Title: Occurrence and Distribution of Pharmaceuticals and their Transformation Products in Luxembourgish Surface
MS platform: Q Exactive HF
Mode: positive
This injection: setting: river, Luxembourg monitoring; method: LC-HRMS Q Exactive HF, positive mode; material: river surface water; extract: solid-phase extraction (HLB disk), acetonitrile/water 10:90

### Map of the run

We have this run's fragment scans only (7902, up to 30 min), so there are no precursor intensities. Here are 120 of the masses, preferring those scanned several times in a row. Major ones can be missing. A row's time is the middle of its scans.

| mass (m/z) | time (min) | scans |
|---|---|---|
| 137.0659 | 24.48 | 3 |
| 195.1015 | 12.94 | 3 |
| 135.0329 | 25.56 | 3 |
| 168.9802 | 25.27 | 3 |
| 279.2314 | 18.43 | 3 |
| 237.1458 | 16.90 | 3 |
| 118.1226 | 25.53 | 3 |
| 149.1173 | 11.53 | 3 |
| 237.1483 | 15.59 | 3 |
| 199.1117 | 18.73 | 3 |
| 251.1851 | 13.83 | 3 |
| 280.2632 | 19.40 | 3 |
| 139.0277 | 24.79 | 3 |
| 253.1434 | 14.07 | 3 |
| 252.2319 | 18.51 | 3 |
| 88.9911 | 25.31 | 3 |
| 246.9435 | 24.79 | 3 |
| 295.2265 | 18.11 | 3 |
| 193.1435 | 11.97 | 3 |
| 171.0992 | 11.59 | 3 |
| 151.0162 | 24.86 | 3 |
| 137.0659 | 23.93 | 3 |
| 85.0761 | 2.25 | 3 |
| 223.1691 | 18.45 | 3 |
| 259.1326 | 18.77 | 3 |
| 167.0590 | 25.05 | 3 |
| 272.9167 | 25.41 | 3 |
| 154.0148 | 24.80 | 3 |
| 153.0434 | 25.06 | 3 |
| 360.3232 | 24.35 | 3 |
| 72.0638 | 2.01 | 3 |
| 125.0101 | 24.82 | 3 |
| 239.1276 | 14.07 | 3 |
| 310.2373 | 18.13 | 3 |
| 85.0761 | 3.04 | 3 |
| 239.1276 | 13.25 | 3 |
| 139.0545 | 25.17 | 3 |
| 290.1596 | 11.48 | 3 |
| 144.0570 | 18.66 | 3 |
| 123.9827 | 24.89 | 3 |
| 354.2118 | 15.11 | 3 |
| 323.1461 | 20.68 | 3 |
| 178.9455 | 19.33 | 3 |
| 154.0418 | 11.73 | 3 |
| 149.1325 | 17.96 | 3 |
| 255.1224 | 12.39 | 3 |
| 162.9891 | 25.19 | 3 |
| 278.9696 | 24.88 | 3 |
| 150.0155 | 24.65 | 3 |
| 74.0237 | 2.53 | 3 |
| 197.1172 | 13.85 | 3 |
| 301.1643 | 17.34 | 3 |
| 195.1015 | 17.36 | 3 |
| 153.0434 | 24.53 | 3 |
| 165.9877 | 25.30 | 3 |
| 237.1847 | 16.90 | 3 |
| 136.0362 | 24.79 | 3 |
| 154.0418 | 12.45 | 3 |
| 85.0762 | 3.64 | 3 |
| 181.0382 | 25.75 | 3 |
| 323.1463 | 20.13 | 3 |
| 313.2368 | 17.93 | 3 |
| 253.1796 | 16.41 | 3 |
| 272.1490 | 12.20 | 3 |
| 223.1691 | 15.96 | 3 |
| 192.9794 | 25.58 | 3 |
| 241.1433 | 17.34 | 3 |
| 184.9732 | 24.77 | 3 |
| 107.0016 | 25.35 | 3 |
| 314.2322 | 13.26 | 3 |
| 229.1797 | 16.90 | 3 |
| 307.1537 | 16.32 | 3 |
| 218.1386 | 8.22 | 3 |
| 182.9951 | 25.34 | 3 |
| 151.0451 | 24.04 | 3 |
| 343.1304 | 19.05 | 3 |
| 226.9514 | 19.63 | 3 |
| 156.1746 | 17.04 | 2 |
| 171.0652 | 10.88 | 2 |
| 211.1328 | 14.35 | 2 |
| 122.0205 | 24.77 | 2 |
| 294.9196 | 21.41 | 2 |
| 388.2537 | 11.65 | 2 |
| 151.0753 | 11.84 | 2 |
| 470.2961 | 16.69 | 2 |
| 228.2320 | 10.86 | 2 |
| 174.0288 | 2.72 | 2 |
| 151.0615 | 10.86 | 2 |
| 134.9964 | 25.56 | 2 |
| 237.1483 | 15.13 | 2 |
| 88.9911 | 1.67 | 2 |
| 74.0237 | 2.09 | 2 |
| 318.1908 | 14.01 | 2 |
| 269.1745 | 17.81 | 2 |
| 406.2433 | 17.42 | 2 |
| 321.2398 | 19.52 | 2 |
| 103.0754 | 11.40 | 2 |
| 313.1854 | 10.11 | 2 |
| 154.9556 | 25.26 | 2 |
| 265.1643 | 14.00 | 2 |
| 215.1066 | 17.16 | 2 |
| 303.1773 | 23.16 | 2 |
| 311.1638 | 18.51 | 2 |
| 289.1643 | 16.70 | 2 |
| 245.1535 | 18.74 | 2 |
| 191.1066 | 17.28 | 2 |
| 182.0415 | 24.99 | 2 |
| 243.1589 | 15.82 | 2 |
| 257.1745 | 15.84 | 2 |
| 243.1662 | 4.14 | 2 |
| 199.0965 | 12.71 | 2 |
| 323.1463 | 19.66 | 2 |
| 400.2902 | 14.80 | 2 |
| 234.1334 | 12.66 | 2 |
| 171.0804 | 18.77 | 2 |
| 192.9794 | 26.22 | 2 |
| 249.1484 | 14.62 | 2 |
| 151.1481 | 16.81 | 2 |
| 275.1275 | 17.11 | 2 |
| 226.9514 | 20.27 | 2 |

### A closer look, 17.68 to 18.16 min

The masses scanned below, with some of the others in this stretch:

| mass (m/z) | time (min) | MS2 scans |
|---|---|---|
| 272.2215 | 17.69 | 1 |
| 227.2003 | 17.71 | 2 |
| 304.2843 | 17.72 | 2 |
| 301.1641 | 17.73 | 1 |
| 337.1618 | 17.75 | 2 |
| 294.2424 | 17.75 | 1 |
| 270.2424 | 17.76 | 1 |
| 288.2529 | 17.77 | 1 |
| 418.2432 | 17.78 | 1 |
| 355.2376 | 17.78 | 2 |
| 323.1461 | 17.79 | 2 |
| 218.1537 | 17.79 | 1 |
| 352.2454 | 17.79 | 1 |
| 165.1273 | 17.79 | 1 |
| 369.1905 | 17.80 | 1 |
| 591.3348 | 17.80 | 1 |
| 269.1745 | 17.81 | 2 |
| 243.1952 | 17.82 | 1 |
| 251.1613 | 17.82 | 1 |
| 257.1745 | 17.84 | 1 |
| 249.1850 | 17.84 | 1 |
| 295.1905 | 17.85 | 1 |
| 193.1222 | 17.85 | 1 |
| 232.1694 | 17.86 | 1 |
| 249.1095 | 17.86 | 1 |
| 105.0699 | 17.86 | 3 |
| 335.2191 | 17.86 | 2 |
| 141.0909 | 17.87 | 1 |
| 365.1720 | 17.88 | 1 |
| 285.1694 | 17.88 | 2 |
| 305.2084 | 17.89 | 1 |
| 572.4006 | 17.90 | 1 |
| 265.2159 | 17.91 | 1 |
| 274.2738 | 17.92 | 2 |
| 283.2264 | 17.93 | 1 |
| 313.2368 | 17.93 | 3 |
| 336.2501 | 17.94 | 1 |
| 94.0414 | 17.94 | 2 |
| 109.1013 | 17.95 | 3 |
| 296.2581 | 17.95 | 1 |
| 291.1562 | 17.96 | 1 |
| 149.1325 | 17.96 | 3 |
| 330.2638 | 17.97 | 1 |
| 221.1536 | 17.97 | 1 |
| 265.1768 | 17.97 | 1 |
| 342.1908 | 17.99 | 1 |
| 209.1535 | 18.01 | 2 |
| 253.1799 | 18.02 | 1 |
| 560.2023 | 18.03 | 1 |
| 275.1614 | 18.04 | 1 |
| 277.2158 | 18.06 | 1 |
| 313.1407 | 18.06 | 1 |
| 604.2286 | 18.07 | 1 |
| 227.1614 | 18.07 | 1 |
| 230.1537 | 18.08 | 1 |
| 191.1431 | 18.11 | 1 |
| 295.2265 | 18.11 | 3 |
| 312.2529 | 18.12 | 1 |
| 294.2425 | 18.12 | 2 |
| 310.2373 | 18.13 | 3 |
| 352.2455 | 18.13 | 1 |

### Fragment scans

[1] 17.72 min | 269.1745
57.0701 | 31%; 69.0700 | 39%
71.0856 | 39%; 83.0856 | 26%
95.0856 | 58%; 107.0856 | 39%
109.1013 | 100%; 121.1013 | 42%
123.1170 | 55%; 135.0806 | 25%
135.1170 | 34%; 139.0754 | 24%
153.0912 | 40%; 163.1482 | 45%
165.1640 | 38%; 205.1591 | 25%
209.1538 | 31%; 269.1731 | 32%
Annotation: The ion is C15H25O4+. Estimated probability 1.00.
Peak formulas, by exact mass:
57.0701 C4H9+
69.0700 C5H9+
71.0856 C5H11+
83.0856 C6H11+
95.0856 C7H11+
107.0856 C8H11+
109.1013 C8H13+
121.1013 C9H13+
123.1170 C9H15+
135.0806 C9H11O+
135.1170 C10H15+
139.0754 C8H11O2+
153.0912 C9H13O2+
163.1482 C12H19+
165.1640 C12H21+
205.1591 C14H21O+ loss of CH2O2 + H2O
209.1538 C13H21O2+ loss of C2H4O2
269.1731 precursor

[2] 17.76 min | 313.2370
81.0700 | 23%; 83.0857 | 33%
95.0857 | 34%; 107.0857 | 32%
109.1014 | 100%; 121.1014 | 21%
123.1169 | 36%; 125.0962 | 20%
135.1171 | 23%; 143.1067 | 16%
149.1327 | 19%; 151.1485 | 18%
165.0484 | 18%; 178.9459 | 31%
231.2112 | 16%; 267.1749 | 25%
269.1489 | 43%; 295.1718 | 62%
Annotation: The ion is C18H33O4+. Estimated probability 0.99.
Peak formulas, by exact mass:
81.0700 C6H9+
83.0857 C6H11+
95.0857 C7H11+
107.0857 C8H11+
109.1014 C8H13+
121.1014 C9H13+
123.1169 C9H15+
125.0962 C8H13O+
135.1171 C10H15+
143.1067 C8H15O2+
149.1327 C11H17+
151.1485 C11H19+
231.2112 C17H27+

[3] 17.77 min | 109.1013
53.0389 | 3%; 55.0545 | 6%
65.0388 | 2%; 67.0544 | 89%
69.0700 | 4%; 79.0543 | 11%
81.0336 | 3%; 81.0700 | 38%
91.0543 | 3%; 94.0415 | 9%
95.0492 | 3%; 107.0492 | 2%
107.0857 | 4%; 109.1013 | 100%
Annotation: The ion is C8H13+. Estimated probability 1.00.
Peak formulas, by exact mass:
55.0545 C4H7+ loss of C4H6
67.0544 C5H7+ loss of C3H6
69.0700 C5H9+ loss of C3H4
79.0543 C6H7+ loss of C2H6
81.0700 C6H9+ loss of C2H4
109.1013 precursor

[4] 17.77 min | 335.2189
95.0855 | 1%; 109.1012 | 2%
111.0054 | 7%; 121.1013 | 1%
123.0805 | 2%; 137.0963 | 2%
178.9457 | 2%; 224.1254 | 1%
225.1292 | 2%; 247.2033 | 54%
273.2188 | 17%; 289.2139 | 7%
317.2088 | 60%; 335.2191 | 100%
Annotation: Ion C18H32NaO4+, likely [M+Na]+ of C18H32O4; structure open. Estimated probability 0.97.
Peak formulas, by exact mass:
111.0054 C3H4NaO3+
247.2033 C15H28NaO+ loss of C3H4O3
273.2188 C17H30NaO+ loss of CH2O3
289.2139 C17H30NaO2+ loss of CH2O2
317.2088 C18H30NaO3+ loss of H2O
335.2191 precursor

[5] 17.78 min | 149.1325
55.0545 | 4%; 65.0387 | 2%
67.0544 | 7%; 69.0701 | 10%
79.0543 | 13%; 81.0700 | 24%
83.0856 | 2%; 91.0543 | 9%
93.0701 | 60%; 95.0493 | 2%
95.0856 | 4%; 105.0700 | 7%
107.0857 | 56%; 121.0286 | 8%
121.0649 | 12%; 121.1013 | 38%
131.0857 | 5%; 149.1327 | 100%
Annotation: The ion is C11H17+. Estimated probability 1.00.
Peak formulas, by exact mass:
55.0545 C4H7+ loss of C7H10
67.0544 C5H7+ loss of C6H10
69.0701 C5H9+ loss of C6H8
79.0543 C6H7+ loss of C5H10
81.0700 C6H9+ loss of C5H8
91.0543 C7H7+ loss of C4H10
93.0701 C7H9+ loss of C4H8
95.0856 C7H11+ loss of C4H6
105.0700 C8H9+ loss of C3H8
107.0857 C8H11+ loss of C3H6
121.1013 C9H13+ loss of C2H4
149.1327 precursor

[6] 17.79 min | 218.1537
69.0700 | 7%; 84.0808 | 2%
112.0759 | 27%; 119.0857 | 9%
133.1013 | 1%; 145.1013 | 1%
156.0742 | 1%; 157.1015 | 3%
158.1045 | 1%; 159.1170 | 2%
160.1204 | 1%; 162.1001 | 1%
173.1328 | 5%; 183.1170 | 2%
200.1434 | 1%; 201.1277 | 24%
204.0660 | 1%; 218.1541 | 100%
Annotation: Ion C14H20NO+, likely [M+H]+ of C14H19NO; structure open. Estimated probability 0.86.
Peak formulas, by exact mass:
69.0700 C5H9+
84.0808 C5H10N+
112.0759 C6H10NO+
119.0857 C9H11+ loss of C5H9NO
157.1015 C12H13+ loss of C2H7NO
159.1170 C12H15+ loss of C2H5NO
173.1328 C13H17+ loss of CH3NO
183.1170 C14H15+ loss of H2O + NH3
201.1277 C14H17O+ loss of NH3
218.1541 precursor

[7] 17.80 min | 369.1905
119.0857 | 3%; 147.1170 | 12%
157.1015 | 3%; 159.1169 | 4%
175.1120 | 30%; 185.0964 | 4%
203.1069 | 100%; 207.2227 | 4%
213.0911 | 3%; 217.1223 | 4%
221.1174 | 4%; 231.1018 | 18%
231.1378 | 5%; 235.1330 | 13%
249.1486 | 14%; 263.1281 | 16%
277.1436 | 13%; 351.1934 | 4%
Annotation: Ion C19H29O7+, likely [M+H]+ of C19H28O7; structure open. Estimated probability 0.95.
Peak formulas, by exact mass:
147.1170 C11H15+
159.1169 C12H15+
175.1120 C12H15O+
203.1069 C13H15O2+
231.1378 C15H19O2+
235.1330 C14H19O3+
249.1486 C15H21O3+
263.1281 C15H19O4+
277.1436 C16H21O4+ loss of C3H8O3

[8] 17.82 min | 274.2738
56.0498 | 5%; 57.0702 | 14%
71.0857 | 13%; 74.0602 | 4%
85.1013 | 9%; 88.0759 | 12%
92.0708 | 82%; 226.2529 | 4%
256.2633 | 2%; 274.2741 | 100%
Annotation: Ion C16H36NO2+, likely [M+H]+ of C16H35NO2; structure open. Estimated probability 0.76.
Peak formulas, by exact mass:
56.0498 C3H6N+
57.0702 C4H9+
71.0857 C5H11+
74.0602 C3H8NO+
85.1013 C6H13+
88.0759 C4H10NO+
92.0708 C3H10NO2+
226.2529 C15H32N+ loss of CH4O2
274.2741 precursor

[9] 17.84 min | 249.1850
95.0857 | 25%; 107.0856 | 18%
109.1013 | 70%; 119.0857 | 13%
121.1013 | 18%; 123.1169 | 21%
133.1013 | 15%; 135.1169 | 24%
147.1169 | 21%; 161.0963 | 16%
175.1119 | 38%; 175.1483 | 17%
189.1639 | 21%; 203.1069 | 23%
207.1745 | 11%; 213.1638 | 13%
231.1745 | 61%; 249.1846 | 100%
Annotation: The ion is C16H25O2+. Estimated probability 1.00.
Peak formulas, by exact mass:
95.0857 C7H11+
107.0856 C8H11+
109.1013 C8H13+
119.0857 C9H11+
121.1013 C9H13+
123.1169 C9H15+
133.1013 C10H13+
135.1169 C10H15+
147.1169 C11H15+
161.0963 C11H13O+ loss of C5H12O
175.1119 C12H15O+ loss of C4H10O
175.1483 C13H19+ loss of C3H6O2
189.1639 C14H21+ loss of C2H4O2
207.1745 C14H23O+ loss of C2H2O
213.1638 C16H21+ loss of 2 H2O
231.1745 C16H23O+ loss of H2O
249.1846 precursor

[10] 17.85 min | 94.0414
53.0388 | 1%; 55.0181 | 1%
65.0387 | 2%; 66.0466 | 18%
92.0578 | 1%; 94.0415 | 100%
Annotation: Precursor loses CO to 66.0466. Small ions: 65.0387 C5H5+, 53.0388 C4H5+.

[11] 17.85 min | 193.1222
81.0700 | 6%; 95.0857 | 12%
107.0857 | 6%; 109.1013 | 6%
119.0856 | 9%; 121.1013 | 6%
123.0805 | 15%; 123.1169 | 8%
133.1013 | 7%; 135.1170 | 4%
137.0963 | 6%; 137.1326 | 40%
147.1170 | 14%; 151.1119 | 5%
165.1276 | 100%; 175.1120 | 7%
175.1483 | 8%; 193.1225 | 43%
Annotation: The ion is C12H17O2+. Estimated probability 1.00.
Peak formulas, by exact mass:
81.0700 C6H9+
95.0857 C7H11+ loss of C5H6O2
107.0857 C8H11+ loss of C4H6O2
109.1013 C8H13+ loss of C4H4O2
119.0856 C9H11+ loss of C3H6O2
121.1013 C9H13+ loss of C3H4O2
123.0805 C8H11O+ loss of C4H6O
123.1169 C9H15+ loss of C3H2O2
133.1013 C10H13+ loss of C2H4O2
135.1170 C10H15+ loss of C2H2O2
137.0963 C9H13O+ loss of C3H4O
137.1326 C10H17+ loss of C2O2
147.1170 C11H15+ loss of CH2O2
151.1119 C10H15O+ loss of C2H2O
165.1276 C11H17O+ loss of CO
175.1120 C12H15O+ loss of H2O
193.1225 precursor

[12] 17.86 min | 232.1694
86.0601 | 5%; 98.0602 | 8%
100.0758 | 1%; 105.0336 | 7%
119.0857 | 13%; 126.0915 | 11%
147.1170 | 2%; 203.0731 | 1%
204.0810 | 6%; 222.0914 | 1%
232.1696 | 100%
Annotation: Ion C15H22NO+, likely [M+H]+ of C15H21NO; structure open. Estimated probability 0.94. Likely class: Benzene and substituted derivatives.
Peak formulas, by exact mass:
86.0601 C4H8NO+
98.0602 C5H8NO+
100.0758 C5H10NO+
105.0336 C7H5O+
119.0857 C9H11+
126.0915 C7H12NO+
147.1170 C11H15+ loss of C4H7NO
232.1696 precursor

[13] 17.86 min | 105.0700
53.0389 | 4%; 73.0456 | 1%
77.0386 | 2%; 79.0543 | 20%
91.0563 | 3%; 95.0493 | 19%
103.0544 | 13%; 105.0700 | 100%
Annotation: The ion is C8H9+.

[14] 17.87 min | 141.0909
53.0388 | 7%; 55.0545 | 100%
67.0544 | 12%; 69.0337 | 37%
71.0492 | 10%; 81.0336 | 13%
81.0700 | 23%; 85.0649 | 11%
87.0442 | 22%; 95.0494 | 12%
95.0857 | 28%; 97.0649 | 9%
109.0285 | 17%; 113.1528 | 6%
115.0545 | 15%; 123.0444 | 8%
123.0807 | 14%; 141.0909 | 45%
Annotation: The ion is C8H13O2+. Estimated probability 1.00.
Peak formulas, by exact mass:
53.0388 C4H5+ loss of C4H8O2
55.0545 C4H7+ loss of C4H6O2
67.0544 C5H7+ loss of C3H6O2
69.0337 C4H5O+ loss of C4H8O
71.0492 C4H7O+ loss of C4H6O
81.0336 C5H5O+ loss of C3H8O
81.0700 C6H9+ loss of C2H4O2
85.0649 C5H9O+ loss of C3H4O
87.0442 C4H7O2+ loss of C4H6
95.0494 C6H7O+ loss of C2H6O
95.0857 C7H11+ loss of CH2O2
97.0649 C6H9O+ loss of C2H4O
123.0807 C8H11O+ loss of H2O
141.0909 precursor

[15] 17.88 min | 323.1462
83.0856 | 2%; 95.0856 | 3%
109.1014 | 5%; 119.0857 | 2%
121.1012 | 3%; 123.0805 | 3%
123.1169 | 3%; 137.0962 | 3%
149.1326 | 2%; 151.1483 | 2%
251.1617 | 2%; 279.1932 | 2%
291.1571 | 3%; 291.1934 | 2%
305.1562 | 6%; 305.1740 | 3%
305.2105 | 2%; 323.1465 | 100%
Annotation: Small ions: 151.1483 C11H19+, 149.1326 C11H17+, 123.1169 C9H15+, 123.0805 C8H11O+, 121.1012 C9H13+, 119.0857 C9H11+, 109.1014 C8H13+, 95.0856 C7H11+, 83.0856 C6H11+.

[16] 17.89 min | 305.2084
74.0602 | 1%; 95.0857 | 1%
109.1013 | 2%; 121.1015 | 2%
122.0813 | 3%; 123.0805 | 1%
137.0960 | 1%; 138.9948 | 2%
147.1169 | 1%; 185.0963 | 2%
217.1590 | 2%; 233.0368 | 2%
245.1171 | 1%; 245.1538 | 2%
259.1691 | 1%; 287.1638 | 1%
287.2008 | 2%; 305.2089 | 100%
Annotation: Ion C17H30NaO3+, likely [M+Na]+ of C17H30O3; structure open. Another ion of the same compound would help confirm this. Estimated probability 0.78.
Peak formulas, by exact mass:
95.0857 C7H11+
109.1013 C8H13+
121.1015 C9H13+
123.0805 C8H11O+
137.0960 C9H13O+
147.1169 C11H15+
217.1590 C15H21O+
305.2089 precursor

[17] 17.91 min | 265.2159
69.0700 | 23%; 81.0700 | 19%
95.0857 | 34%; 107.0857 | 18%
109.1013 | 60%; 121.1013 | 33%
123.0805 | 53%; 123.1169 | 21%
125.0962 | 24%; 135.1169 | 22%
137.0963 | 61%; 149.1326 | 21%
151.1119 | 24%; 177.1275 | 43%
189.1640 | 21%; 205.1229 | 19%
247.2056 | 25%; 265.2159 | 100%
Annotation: The ion is C17H29O2+. Estimated probability 0.99.
Peak formulas, by exact mass:
69.0700 C5H9+
81.0700 C6H9+
95.0857 C7H11+
107.0857 C8H11+
109.1013 C8H13+
121.1013 C9H13+
123.0805 C8H11O+
123.1169 C9H15+
125.0962 C8H13O+
135.1169 C10H15+
137.0963 C9H13O+
149.1326 C11H17+
151.1119 C10H15O+
177.1275 C12H17O+ loss of C5H12O
189.1640 C14H21+ loss of C3H8O2
247.2056 C17H27O+ loss of H2O
265.2159 precursor

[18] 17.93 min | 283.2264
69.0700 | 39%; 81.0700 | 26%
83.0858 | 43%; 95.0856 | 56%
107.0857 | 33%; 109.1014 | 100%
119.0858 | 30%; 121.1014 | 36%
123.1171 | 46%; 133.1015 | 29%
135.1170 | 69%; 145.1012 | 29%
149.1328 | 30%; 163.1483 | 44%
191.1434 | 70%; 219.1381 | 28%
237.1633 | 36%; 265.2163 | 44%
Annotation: Comes out with scan 16, and together they fit one molecule, C17H30O3, as [M+Na]+ there and [M+H]+ here. The ion is then C17H31O3+.
Peak formulas, by exact mass:
69.0700 C5H9+
81.0700 C6H9+
83.0858 C6H11+
95.0856 C7H11+
107.0857 C8H11+
109.1014 C8H13+
119.0858 C9H11+
121.1014 C9H13+
123.1171 C9H15+
133.1015 C10H13+
135.1170 C10H15+
145.1012 C11H13+
149.1328 C11H17+
163.1483 C12H19+
265.2163 C17H29O2+ loss of H2O

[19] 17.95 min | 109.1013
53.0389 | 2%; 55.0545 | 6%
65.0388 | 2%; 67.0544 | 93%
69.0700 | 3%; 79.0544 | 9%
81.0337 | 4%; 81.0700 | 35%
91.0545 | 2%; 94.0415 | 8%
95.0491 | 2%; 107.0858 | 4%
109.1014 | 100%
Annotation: The ion is C8H13+. Estimated probability 1.00.
Peak formulas, by exact mass:
55.0545 C4H7+ loss of C4H6
67.0544 C5H7+ loss of C3H6
79.0544 C6H7+ loss of C2H6
81.0700 C6H9+ loss of C2H4
109.1014 precursor

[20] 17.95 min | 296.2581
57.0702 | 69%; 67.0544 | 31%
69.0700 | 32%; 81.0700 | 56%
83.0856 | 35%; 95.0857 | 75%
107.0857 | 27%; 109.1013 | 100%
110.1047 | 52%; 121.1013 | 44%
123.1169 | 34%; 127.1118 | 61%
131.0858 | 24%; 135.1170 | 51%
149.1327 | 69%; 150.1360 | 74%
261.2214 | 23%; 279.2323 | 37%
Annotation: A weak lead: FA 18:3, C18H30O2, [M+NH4]+. Estimated probability 0.67.
Peak formulas, by exact mass:
57.0702 C4H9+
67.0544 C5H7+
69.0700 C5H9+
81.0700 C6H9+
83.0856 C6H11+
95.0857 C7H11+
107.0857 C8H11+
109.1013 C8H13+
121.1013 C9H13+
123.1169 C9H15+
127.1118 C8H15O+
131.0858 C10H11+
135.1170 C10H15+
149.1327 C11H17+
261.2214 C18H29O+ loss of H2O + NH3
279.2323 C18H31O2+ loss of NH3

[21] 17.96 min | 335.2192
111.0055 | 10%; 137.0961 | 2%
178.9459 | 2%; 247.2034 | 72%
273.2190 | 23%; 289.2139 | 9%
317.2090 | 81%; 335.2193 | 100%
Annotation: Ion C18H32NaO4+, likely [M+Na]+ of C18H32O4; structure open. Estimated probability 0.99.
Peak formulas, by exact mass:
111.0055 C3H4NaO3+
247.2034 C15H28NaO+ loss of C3H4O3
273.2190 C17H30NaO+ loss of CH2O3
289.2139 C17H30NaO2+ loss of CH2O2
317.2090 C18H30NaO3+ loss of H2O
335.2193 precursor

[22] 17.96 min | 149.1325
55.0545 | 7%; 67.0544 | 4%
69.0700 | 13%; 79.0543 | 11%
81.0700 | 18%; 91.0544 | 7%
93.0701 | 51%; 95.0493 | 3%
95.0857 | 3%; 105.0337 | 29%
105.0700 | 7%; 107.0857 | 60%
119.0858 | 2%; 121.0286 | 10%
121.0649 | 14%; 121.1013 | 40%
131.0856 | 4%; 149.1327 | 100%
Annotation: The ion is C11H17+. Estimated probability 1.00.
Peak formulas, by exact mass:
55.0545 C4H7+ loss of C7H10
67.0544 C5H7+ loss of C6H10
69.0700 C5H9+ loss of C6H8
79.0543 C6H7+ loss of C5H10
81.0700 C6H9+ loss of C5H8
91.0544 C7H7+ loss of C4H10
93.0701 C7H9+ loss of C4H8
95.0857 C7H11+ loss of C4H6
105.0700 C8H9+ loss of C3H8
107.0857 C8H11+ loss of C3H6
119.0858 C9H11+ loss of C2H6
121.1013 C9H13+ loss of C2H4
149.1327 precursor

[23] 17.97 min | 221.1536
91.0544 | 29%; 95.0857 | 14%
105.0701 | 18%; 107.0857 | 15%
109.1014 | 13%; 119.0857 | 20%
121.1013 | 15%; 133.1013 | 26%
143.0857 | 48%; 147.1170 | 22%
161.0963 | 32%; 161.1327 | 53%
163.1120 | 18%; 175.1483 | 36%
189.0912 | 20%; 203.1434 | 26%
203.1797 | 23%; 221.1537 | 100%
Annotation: The ion is C14H21O2+. Estimated probability 1.00.
Peak formulas, by exact mass:
91.0544 C7H7+
95.0857 C7H11+
105.0701 C8H9+
107.0857 C8H11+
109.1014 C8H13+
119.0857 C9H11+
121.1013 C9H13+
133.1013 C10H13+ loss of C4H8O2
143.0857 C11H11+
147.1170 C11H15+ loss of C3H6O2
161.0963 C11H13O+ loss of C3H8O
161.1327 C12H17+ loss of C2H4O2
163.1120 C11H15O+ loss of C3H6O
175.1483 C13H19+ loss of CH2O2
203.1434 C14H19O+ loss of H2O
221.1537 precursor

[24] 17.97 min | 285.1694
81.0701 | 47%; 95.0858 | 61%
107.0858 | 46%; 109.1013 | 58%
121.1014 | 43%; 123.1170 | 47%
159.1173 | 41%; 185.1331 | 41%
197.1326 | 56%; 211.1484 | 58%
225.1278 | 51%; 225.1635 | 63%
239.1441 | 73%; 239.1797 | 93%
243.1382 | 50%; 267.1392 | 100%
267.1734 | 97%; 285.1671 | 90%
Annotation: Best ion formula, uncertain: C15H25O5+. The call may need more than this one scan. Estimated probability 0.63.
Peak formulas, by exact mass:
81.0701 C6H9+
95.0858 C7H11+
107.0858 C8H11+
109.1013 C8H13+
121.1014 C9H13+
123.1170 C9H15+
159.1173 C12H15+
185.1331 C14H17+
285.1671 precursor

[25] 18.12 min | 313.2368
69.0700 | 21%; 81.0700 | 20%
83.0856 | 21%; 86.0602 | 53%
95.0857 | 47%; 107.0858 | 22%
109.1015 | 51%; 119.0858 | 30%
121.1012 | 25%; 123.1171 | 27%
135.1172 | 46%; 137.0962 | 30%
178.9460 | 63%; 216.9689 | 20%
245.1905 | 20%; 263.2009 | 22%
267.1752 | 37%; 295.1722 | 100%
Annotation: Best ion formula, uncertain: C18H33O4+. This scan alone may not settle the call. Estimated probability 0.89.
Peak formulas, by exact mass:
69.0700 C5H9+
81.0700 C6H9+
83.0856 C6H11+
95.0857 C7H11+
107.0858 C8H11+
109.1015 C8H13+
119.0858 C9H11+
121.1012 C9H13+
123.1171 C9H15+
135.1172 C10H15+
137.0962 C9H13O+
245.1905 C17H25O+
263.2009 C17H27O2+

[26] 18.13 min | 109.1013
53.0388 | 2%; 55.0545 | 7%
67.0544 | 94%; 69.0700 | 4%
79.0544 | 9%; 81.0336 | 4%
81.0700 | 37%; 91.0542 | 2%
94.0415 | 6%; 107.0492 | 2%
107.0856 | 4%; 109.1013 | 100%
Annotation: The ion is C8H13+. Estimated probability 1.00.
Peak formulas, by exact mass:
55.0545 C4H7+ loss of C4H6
67.0544 C5H7+ loss of C3H6
69.0700 C5H9+ loss of C3H4
79.0544 C6H7+ loss of C2H6
81.0700 C6H9+ loss of C2H4
109.1013 precursor

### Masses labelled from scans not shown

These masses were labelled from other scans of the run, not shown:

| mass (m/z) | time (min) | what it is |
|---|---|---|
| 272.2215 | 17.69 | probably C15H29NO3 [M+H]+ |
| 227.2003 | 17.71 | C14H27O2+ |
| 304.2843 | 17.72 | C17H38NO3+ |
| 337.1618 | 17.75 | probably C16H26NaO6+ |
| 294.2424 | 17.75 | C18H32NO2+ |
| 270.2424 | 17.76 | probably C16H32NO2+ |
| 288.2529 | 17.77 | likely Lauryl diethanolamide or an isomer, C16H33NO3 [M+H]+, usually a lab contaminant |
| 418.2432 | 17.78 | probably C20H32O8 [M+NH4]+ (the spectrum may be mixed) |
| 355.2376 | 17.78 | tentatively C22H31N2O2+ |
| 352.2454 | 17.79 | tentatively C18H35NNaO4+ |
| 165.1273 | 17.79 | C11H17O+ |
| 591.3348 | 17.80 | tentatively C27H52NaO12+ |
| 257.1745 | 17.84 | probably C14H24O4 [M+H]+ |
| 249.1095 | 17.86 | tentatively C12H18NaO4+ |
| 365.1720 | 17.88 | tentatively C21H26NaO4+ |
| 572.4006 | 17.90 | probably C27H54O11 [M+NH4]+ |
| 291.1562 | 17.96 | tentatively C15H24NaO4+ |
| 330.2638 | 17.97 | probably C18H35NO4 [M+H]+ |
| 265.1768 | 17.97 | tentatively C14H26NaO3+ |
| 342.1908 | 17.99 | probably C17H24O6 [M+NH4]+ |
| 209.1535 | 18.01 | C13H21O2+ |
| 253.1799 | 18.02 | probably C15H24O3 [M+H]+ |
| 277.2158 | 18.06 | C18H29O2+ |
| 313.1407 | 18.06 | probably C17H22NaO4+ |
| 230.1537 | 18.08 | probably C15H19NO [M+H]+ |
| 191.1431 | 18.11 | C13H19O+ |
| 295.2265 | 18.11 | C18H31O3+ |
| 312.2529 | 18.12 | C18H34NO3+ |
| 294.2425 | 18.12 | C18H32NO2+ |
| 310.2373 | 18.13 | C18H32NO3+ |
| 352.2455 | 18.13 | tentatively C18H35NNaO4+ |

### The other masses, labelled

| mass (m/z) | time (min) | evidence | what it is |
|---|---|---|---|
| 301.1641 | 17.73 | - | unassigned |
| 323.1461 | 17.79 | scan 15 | unassigned |
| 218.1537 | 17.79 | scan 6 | probably C14H19NO [M+H]+ |
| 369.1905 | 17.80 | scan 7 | probably C19H28O7 [M+H]+ |
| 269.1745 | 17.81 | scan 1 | C15H25O4+ |
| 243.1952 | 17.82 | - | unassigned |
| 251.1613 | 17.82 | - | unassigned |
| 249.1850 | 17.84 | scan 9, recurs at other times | C16H25O2+ (perhaps background, or a peak's tail) |
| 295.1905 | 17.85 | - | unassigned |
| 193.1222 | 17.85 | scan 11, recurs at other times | C12H17O2+ (perhaps background, or a peak's tail) |
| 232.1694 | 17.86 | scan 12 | probably C15H21NO [M+H]+ |
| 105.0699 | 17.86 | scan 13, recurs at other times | probably C8H9+ (perhaps background, or a peak's tail) |
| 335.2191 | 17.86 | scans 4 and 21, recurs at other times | probably C18H32O4 [M+Na]+ (perhaps background, or a peak's tail) |
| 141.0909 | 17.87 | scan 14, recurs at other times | C8H13O2+ (perhaps background, or a peak's tail) |
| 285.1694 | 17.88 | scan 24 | tentatively C15H25O5+ |
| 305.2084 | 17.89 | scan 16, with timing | probably [M+Na]+ of the molecule that gives 283.2264 (C17H30O3) |
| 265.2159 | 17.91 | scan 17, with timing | probably [M+H-H2O]+ of the molecule that gives 283.2264 (C17H30O3) |
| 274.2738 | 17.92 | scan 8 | probably C16H35NO2 [M+H]+ |
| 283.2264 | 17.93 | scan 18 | probably C17H30O3 [M+H]+ |
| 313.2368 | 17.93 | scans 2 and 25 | C18H33O4+ |
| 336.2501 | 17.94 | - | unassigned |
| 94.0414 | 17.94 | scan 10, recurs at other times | unassigned (perhaps background, or a peak's tail) |
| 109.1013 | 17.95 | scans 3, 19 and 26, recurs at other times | C8H13+ (perhaps background, or a peak's tail) |
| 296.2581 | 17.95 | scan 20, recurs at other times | tentatively FA 18:3, C18H30O2 [M+NH4]+ (perhaps background, or a peak's tail) |
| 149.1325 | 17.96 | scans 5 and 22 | C11H17+ |
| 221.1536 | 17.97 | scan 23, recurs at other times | C14H21O2+ (perhaps background, or a peak's tail) |
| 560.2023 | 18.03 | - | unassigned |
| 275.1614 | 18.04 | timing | probably [M+Na]+ of the molecule that gives 253.1799 (C15H24O3) |
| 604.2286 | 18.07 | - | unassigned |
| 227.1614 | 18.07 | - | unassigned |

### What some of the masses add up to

- At 17.93 min, 3 masses probably come from one molecule, C17H30O3: 283.2264 [M+H]+, 305.2084 [M+Na]+ and 265.2159 [M+H-H2O]+.
- At 18.02 min, 2 masses probably come from one molecule, C15H24O3: 253.1799 [M+H]+ and 275.1614 [M+Na]+.